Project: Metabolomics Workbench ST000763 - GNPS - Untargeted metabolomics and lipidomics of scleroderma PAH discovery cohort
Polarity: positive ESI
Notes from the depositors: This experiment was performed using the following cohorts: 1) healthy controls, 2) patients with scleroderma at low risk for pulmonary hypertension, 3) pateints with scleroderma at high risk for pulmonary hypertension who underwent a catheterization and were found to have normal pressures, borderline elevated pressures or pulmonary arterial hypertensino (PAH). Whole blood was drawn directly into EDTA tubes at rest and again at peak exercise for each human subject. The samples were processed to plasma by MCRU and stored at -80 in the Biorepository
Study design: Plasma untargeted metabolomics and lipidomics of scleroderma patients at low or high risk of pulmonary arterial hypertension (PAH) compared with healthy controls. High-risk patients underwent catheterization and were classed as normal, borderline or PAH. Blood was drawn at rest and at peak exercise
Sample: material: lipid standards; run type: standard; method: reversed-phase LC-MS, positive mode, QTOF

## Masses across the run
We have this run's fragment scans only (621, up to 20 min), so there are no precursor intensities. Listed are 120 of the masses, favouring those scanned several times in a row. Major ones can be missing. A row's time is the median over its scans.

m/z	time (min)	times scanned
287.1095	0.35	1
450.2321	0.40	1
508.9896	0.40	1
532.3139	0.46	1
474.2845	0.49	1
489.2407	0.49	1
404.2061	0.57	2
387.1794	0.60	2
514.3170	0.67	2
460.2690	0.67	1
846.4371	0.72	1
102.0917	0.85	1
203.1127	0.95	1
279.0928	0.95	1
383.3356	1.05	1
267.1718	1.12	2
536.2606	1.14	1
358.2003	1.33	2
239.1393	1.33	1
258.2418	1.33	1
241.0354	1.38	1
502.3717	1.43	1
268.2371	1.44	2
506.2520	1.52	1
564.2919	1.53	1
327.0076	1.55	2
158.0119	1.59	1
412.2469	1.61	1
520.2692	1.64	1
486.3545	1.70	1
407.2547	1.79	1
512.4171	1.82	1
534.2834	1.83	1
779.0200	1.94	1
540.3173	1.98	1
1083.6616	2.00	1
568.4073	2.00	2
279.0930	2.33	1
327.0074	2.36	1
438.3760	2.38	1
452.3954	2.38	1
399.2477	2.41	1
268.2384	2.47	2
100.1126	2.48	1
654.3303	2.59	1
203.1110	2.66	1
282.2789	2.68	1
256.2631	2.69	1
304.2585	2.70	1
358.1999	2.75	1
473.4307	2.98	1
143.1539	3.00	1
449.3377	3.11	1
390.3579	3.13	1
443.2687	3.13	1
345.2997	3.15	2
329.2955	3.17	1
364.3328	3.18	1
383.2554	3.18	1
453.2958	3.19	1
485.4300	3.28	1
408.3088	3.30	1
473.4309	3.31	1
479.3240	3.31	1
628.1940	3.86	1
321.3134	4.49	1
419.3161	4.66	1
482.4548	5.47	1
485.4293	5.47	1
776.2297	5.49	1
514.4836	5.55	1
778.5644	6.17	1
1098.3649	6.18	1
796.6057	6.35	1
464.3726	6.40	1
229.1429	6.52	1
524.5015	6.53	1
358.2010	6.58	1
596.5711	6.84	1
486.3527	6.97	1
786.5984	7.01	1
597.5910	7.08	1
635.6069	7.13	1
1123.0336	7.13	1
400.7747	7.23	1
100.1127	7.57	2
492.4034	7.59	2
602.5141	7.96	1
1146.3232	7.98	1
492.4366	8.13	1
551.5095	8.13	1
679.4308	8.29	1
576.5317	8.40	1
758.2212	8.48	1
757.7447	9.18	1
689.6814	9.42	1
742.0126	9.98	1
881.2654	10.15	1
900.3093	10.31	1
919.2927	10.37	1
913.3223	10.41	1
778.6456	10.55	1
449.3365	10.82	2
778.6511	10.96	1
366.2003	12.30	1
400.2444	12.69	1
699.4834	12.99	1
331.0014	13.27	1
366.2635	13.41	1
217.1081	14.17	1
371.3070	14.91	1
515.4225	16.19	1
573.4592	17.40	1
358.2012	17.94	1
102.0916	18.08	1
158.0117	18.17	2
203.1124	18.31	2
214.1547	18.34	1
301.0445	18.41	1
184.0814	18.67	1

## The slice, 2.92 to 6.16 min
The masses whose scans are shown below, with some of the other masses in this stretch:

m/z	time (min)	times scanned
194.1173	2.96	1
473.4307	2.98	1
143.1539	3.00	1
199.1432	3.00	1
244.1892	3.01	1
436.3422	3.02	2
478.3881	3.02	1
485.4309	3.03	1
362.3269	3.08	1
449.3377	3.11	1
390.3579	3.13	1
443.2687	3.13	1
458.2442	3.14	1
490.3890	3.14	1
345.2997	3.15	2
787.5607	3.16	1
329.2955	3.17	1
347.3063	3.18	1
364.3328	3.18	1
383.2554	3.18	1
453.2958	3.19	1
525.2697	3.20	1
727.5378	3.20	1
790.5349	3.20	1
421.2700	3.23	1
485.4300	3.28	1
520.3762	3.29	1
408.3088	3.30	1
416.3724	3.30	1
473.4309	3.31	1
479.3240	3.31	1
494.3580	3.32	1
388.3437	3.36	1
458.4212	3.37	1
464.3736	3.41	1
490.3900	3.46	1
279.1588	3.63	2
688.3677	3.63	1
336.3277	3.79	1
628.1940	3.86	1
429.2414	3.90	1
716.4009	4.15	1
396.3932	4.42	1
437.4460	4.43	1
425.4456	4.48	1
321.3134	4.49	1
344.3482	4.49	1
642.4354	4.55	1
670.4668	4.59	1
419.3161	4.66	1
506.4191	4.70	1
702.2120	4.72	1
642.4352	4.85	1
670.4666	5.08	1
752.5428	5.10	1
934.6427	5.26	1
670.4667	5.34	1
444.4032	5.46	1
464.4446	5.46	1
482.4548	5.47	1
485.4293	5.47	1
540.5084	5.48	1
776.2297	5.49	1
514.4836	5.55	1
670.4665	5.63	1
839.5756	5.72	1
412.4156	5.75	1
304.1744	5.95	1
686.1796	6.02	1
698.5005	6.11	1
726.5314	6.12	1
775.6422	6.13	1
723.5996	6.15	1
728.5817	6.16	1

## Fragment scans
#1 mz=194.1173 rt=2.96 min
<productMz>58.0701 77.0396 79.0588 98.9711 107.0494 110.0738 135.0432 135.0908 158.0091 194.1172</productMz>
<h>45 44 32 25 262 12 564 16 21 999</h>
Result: Tentatively (4-carboxyphenyl)methyl-trimethylazanium, C[N+](C)(C)Cc1ccc(C(=O)O)cc1 or a related isomer (C11H16NO2, [M]+).
Assigned peaks:
- 77.0396 C6H5+ (C5H11NO2 lost)
- 107.0494 C7H7O+ (C4H9NO lost)
- 135.0432 C8H7O2+ (C3H9N lost)
- 194.1172 C11H16NO2+ (precursor)
Candidates for C11H16NO2 [M]+, with the chance of each:
- (4-carboxyphenyl)methyl-trimethylazanium, C[N+](C)(C)Cc1ccc(C(=O)O)cc1: 0.34
- (3-carboxyphenyl)methyl-trimethylazanium, C[N+](C)(C)Cc1cccc(C(=O)O)c1: 0.06
- none of these: 0.60

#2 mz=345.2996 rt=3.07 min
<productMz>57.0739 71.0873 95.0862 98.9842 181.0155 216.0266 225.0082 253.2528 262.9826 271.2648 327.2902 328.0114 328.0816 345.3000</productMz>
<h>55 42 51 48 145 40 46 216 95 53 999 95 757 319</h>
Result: Tentatively the lipid MG 17:0 (C20H40O4, [M+H]+). This scan alone may not settle the call.
Assigned peaks:
- 95.0862 C7H11+
- 253.2528 C17H33O+ (C3H8O3 lost)
- 271.2648 C17H35O2+ (C3H6O2 lost)
- 327.2902 C20H39O3+ (H2O lost)
- 345.3000 C20H41O4+ (precursor)

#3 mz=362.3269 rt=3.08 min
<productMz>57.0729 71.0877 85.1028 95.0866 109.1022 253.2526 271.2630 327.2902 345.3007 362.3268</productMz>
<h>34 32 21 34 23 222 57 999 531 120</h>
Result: Comes out with scan 2, and the two masses fit one molecule, C20H40O4, as [M+H]+ there and [M+NH4]+ here. Likely the lipid MG 17:0 (C20H40O4, [M+NH4]+).
Assigned peaks:
- 253.2526 C17H33O+
- 271.2630 C17H35O2+ (C3H9NO2 lost)
- 327.2902 C20H39O3+ (H2O + NH3 lost)
- 345.3007 C20H41O4+ (NH3 lost)
- 362.3268 C20H44NO4+ (precursor)

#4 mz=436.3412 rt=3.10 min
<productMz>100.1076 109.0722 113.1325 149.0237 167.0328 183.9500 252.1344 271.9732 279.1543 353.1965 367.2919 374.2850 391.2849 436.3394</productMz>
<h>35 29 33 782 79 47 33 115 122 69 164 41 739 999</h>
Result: Best ion formula, uncertain: C26H46NO4+. This scan alone may not settle the call.
Assigned peaks:
- 113.1325 C8H17+
- 149.0237 C8H5O3+
- 391.2849 C24H39O4+ (C2H7N lost)
- 436.3394 C26H46NO4+ (precursor)

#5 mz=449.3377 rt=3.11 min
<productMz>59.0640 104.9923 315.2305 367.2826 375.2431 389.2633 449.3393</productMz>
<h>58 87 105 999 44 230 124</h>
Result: Best ion formula, uncertain: C26H50KO3+. This ion alone may not settle the call. Much of the strong signal is not assigned to this ion.

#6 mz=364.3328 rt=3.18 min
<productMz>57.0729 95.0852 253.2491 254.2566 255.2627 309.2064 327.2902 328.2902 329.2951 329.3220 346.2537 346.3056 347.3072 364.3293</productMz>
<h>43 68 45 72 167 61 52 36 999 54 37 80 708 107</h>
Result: Mass differences fit NH3 to 347.3072, H2O + NH3 to 329.2951. Formula candidates: C22H42N3O+ 0.96. The first would be C22H41N3O as [M+H]+. If C22H42N3O+: peaks explained: 347.3072 C22H39N2O+, 329.2951 C22H37N2+, 95.0852 C7H11+.

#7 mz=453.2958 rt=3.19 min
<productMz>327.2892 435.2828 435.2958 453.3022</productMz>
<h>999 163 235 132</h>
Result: Best ion formula, uncertain: C22H46O7P+. This scan alone may not settle the call.
Assigned peaks:
- 327.2892 C20H39O3+ (C2H7O4P lost)
- 453.3022 C22H46O7P+ (precursor)

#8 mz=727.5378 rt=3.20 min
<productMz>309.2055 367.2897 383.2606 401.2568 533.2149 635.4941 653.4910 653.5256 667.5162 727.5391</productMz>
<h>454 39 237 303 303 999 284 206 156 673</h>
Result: Mass differences fit C2H4O2 to 667.5162. Formula candidates: C40H76N2O7P+ 0.14.

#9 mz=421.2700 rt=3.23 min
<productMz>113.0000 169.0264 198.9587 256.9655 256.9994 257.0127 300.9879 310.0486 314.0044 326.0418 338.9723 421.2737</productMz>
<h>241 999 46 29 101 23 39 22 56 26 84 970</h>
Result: Formula candidates: C21H42O6P+ 0.16.

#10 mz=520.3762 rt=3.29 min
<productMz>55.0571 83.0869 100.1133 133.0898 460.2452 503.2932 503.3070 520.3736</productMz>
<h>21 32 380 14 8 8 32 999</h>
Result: Best ion formula, uncertain: C27H55NO6P+. Class: Glycerophospholipids.
Assigned peaks:
- 83.0869 C6H11+
- 100.1133 C6H14N+
- 520.3736 C27H55NO6P+ (precursor)

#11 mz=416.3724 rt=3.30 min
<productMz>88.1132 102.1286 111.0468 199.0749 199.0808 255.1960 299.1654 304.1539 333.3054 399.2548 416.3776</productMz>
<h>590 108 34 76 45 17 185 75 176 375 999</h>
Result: Best ion formula, uncertain: C24H50NO4+.
Assigned peaks:
- 88.1132 C5H14N+
- 102.1286 C6H16N+
- 333.3054 C22H39NO+•
- 416.3776 C24H50NO4+ (precursor)
Candidates for C24H46O4 [M+NH4]+, with the chance of each:
- Dilauroyl peroxide, CCCCCCCCCCCC(=O)OOC(=O)CCCCCCCCCCC: 0.28
- none of these: 0.72

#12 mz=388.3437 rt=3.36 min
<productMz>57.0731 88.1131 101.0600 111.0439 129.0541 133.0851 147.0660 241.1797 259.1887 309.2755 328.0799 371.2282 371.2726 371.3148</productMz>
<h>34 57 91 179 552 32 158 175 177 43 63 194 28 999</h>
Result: [M+NH4]+ of C22H42O4, probably Di(2-ethylhexyl) adipate, CCCCC(CC)COC(=O)CCCCC(=O)OCC(CC)CCCC.
Assigned peaks:
- 101.0600 C5H9O2+
- 111.0439 C6H7O2+
- 129.0541 C6H9O3+
- 147.0660 C6H11O4+
- 371.3148 C22H43O4+ (NH3 lost)
Candidates for C22H42O4 [M+NH4]+, with the chance of each:
- Di(2-ethylhexyl) adipate, CCCCC(CC)COC(=O)CCCCC(=O)OCC(CC)CCCC: 0.83
- Dioctyl adipate, CCCCCCCCOC(=O)CCCCC(=O)OCCCCCCCC: 0.07
- none of these: 0.10

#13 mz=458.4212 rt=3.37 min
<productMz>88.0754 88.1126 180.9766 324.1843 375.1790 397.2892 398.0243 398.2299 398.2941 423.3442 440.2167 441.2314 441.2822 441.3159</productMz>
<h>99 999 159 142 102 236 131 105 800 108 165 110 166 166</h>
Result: Low-mass fragments fit 88.1126 C5H14N+, 88.0754 C4H10NO+.

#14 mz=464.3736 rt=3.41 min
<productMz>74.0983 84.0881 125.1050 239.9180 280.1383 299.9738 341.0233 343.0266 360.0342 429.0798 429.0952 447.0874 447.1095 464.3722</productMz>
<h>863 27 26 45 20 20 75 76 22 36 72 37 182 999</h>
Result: Best ion formula, uncertain: C28H50NO4+. This scan alone may not settle the call.

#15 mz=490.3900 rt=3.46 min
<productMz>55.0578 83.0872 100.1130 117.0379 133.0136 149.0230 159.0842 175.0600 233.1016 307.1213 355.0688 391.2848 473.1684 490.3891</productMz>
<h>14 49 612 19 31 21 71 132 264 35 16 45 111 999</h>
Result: Best ion formula, uncertain: C30H52NO4+.
Assigned peaks:
- 100.1130 C6H14N+
- 391.2848 C24H39O4+ (C6H13N lost)
- 490.3891 C30H52NO4+ (precursor)

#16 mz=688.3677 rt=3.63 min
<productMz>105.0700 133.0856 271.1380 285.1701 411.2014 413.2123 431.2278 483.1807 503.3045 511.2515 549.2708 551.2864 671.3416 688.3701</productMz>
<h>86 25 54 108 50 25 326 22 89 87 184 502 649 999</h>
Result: Mass differences fit NH3 to 671.3416. Low-mass fragments fit 105.0700 C8H9+. Formula candidates: C32H54N3O13+ 0.17.

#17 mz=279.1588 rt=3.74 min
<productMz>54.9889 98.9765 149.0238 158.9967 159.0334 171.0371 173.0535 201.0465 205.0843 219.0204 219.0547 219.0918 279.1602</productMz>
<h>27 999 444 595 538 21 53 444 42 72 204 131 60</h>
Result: Reads as calcium adduct ion (CaC10H27N2O4+).

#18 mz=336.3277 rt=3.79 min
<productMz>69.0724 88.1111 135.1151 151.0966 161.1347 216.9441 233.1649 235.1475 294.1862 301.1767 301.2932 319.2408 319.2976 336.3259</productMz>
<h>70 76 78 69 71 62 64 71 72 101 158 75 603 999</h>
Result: Composition C22H42NO+; not identified further. This scan alone may not settle the call.

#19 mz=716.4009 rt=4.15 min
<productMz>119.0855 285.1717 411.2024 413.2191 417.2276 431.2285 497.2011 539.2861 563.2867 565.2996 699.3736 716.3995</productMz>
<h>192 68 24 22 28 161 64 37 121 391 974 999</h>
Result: Mass differences fit NH3 to 699.3736. Low-mass fragments fit 119.0855 C9H11+. Formula candidates: C39H58NO11+ 0.47.

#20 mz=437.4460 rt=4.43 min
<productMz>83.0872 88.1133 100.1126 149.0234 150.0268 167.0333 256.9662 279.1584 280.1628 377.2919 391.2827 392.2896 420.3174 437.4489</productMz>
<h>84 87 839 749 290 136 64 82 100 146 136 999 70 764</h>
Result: Best ion formula, uncertain: C28H57N2O+. This scan alone may not settle the call.

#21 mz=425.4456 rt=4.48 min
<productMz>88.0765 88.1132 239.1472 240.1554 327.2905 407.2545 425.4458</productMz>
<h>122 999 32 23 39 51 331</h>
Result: Low-mass fragments fit 88.1132 C5H14N+, 88.0765 C4H10NO+. Formula candidates: C27H57N2O+ 0.41.

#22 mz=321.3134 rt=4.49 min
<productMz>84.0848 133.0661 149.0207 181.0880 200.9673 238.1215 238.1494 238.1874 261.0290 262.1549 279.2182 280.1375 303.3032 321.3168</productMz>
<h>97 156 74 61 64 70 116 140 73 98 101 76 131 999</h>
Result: Best ion formula, uncertain: C22H41O+. This scan alone may not settle the call.

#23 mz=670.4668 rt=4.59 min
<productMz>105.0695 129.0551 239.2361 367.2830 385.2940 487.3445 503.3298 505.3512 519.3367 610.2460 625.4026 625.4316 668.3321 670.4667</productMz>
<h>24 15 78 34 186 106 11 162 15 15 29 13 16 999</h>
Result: Formula candidates: C40H64NO7+ 0.29.

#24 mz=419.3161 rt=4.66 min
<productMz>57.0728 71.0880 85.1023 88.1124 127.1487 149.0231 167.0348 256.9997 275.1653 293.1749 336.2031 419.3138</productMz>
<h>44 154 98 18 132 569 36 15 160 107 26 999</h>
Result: [M+H]+ of C26H42O4; probably Diisononyl phthalate, CC(C)CCCCCCOC(=O)c1ccccc1C(=O)OCCCCCCC(C)C or a near isomer.
Assigned peaks:
- 85.1023 C6H13+
- 127.1487 C9H19+
- 149.0231 C8H5O3+
- 167.0348 C8H7O4+
- 275.1653 C17H23O3+ (C9H20O lost)
- 293.1749 C17H25O4+ (C9H18 lost)
- 419.3138 C26H43O4+ (precursor)

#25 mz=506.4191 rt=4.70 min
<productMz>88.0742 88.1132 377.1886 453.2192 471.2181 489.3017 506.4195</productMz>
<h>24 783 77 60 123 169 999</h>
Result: Low-mass fragments fit 88.1132 C5H14N+. Formula candidates: C31H56NO4+ 0.22.

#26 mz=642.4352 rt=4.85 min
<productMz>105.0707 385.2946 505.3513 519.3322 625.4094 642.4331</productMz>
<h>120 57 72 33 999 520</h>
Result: Best ion formula, uncertain: C38H60NO7+.
Assigned peaks:
- 105.0707 C8H9+
- 385.2946 C22H41O5+
- 505.3513 C30H49O6+ (C8H11NO lost)
- 625.4094 C38H57O7+ (NH3 lost)
- 642.4331 C38H60NO7+ (precursor)
Candidates for C38H56O7 [M+NH4]+, with the chance of each:
- CCCCCCCCCCCCCCCC(=O)OCC(O)C1OC(c2ccc(C)cc2)OC2COC(c3ccc(C)cc3)OC21 (in silico): 0.10
- none of these: 0.90

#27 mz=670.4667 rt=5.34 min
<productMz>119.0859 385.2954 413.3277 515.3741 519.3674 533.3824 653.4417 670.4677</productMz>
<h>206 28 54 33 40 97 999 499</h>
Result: Ion C40H64NO7+, likely [M+NH4]+ of C40H60O7; structure open.
Assigned peaks:
- 119.0859 C9H11+
- 413.3277 C24H45O5+
- 519.3674 C31H51O6+ (C9H13NO lost)
- 533.3824 C32H53O6+ (C8H11NO lost)
- 653.4417 C40H61O7+ (NH3 lost)
- 670.4677 C40H64NO7+ (precursor)

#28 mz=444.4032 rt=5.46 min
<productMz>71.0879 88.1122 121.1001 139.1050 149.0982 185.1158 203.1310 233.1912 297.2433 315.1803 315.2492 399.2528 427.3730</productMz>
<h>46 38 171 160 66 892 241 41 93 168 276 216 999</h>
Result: Best ion formula, uncertain: C26H54NO4+. This ion alone may not settle the call.

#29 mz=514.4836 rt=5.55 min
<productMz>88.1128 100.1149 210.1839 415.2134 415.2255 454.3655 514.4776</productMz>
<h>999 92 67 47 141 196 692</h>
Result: Low-mass fragments fit 88.1128 C5H14N+. Formula candidates: C31H64NO4+ 0.29.

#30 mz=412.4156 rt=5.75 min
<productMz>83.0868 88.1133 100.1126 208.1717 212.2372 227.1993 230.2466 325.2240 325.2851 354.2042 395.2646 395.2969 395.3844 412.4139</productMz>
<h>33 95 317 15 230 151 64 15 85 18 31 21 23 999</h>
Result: Ion C26H54NO2+, likely [M+H]+ of C26H53NO2; structure open. This scan alone may not settle the call.
Assigned peaks:
- 83.0868 C6H11+
- 88.1133 C5H14N+
- 100.1126 C6H14N+
- 212.2372 C14H30N+
- 412.4139 C26H54NO2+ (precursor)
Candidates for C26H53NO2 [M+H]+, with the chance of each:
- CCCCCCCCCCCCNCCOC(=O)CCCCCCCCCCC (in silico): 0.11
- none of these: 0.89

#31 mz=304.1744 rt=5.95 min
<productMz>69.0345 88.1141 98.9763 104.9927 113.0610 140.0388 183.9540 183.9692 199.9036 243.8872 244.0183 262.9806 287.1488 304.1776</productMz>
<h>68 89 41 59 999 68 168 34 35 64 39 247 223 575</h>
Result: [M+NH4]+ of C14H22O6, probably C=C(C)C(=O)OCCOCCOCCOC(=O)C(=C)C.
Assigned peaks:
- 69.0345 C4H5O+
- 113.0610 C6H9O2+ (C8H17NO4 lost)
- 287.1488 C14H23O6+ (NH3 lost)
- 304.1776 C14H26NO6+ (precursor)
Candidates for C14H22O6 [M+NH4]+, with the chance of each:
- C=C(C)C(=O)OCCOCCOCCOC(=O)C(=C)C: 0.72
- none of these: 0.28

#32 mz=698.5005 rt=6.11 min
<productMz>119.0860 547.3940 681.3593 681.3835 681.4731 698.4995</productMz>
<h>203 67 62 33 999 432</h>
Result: Best ion formula, uncertain: C42H68NO7+.
Assigned peaks:
- 119.0860 C9H11+
- 681.4731 C42H65O7+ (NH3 lost)
- 698.4995 C42H68NO7+ (precursor)
Candidates for C42H64O7 [M+NH4]+, with the chance of each:
- CCCCCCCCCCCCCCCCCC(=O)OCC(O)C1OC(c2ccc(C)c(C)c2)OC2COC(c3ccc(C)c(C)c3)OC21: 0.14
- none of these: 0.86

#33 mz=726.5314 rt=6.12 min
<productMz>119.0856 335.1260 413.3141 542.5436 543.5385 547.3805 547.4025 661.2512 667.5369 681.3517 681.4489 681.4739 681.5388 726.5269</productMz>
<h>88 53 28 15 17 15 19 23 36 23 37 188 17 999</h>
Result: Mass differences fit C2H7N to 681.4739. Low-mass fragments fit 119.0856 C9H11+.

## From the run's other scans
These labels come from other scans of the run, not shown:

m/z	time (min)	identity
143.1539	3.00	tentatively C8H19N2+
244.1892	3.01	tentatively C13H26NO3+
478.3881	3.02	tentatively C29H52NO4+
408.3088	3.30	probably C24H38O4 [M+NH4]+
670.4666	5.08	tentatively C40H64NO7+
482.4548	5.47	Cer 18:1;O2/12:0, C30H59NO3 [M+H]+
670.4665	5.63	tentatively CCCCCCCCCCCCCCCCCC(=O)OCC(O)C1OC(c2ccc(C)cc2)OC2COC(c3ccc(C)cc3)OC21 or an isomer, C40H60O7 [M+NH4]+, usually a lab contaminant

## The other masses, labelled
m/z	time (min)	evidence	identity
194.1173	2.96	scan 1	tentatively (4-carboxyphenyl)methyl-trimethylazanium or an isomer, C11H16NO2 [M]+, usually a lab contaminant
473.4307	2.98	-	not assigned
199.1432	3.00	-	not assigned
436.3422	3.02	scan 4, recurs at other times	tentatively C26H46NO4+ (perhaps background, or a peak's tail)
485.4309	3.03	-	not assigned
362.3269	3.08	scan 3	likely MG 17:0, C20H40O4 [M+NH4]+
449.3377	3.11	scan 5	tentatively C26H50KO3+ (the spectrum may be mixed)
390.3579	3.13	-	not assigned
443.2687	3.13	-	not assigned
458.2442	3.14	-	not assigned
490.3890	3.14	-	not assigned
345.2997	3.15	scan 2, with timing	probably [M+H]+ of the molecule that gives 362.3269 (likely MG 17:0)
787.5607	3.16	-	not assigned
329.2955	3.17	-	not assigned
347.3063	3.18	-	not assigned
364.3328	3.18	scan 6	not assigned
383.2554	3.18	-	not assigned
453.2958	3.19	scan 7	tentatively C22H46O7P+
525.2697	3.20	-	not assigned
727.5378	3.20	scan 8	not assigned
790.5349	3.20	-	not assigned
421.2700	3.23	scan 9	not assigned
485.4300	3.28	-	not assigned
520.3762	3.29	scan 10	tentatively C27H55NO6P+
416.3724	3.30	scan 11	tentatively C24H50NO4+
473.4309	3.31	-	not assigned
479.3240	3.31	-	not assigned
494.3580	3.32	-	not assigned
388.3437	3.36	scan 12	likely Di(2-ethylhexyl) adipate, C22H42O4 [M+NH4]+, usually a lab contaminant
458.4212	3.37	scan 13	not assigned
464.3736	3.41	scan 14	tentatively C28H50NO4+
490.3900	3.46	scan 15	tentatively C30H52NO4+
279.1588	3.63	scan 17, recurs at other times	probably a calcium adduct ion (perhaps background, or a peak's tail)
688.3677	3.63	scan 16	not assigned
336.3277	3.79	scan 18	probably C22H42NO+
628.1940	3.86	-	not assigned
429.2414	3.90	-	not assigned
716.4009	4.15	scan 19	not assigned
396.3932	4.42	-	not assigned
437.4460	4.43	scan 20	tentatively C28H57N2O+
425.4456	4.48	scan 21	not assigned
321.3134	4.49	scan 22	tentatively C22H41O+
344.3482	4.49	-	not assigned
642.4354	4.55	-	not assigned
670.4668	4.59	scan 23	not assigned
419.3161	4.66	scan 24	likely Diisononyl phthalate or an isomer, C26H42O4 [M+H]+, usually a lab contaminant
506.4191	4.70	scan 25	not assigned
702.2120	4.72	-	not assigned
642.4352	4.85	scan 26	tentatively C38H60NO7+
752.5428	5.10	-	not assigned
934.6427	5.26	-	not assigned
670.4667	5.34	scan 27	probably C40H60O7 [M+NH4]+
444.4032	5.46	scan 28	tentatively C26H54NO4+
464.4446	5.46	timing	probably [M+H-H2O]+ of the molecule that gives 482.4548 (Cer 18:1;O2/12:0)
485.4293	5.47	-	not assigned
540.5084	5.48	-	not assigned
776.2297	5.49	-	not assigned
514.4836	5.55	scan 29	not assigned
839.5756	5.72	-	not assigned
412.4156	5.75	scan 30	probably C26H53NO2 [M+H]+
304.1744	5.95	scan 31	likely C=C(C)C(=O)OCCOCCOCCOC(=O)C(=C)C, C14H22O6 [M+NH4]+, usually a lab contaminant
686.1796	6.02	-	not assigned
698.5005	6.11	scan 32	tentatively C42H68NO7+
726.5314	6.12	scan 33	not assigned
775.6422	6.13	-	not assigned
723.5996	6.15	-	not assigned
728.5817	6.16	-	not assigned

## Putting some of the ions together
- At 3.08 min, 2 masses probably come from one molecule, likely MG 17:0 (C20H40O4): 362.3269 [M+NH4]+ and 345.2997 [M+H]+.
- At 5.47 min, 2 masses probably come from one molecule, Cer 18:1;O2/12:0 (C30H59NO3): 482.4548 [M+H]+ and 464.4446 [M+H-H2O]+.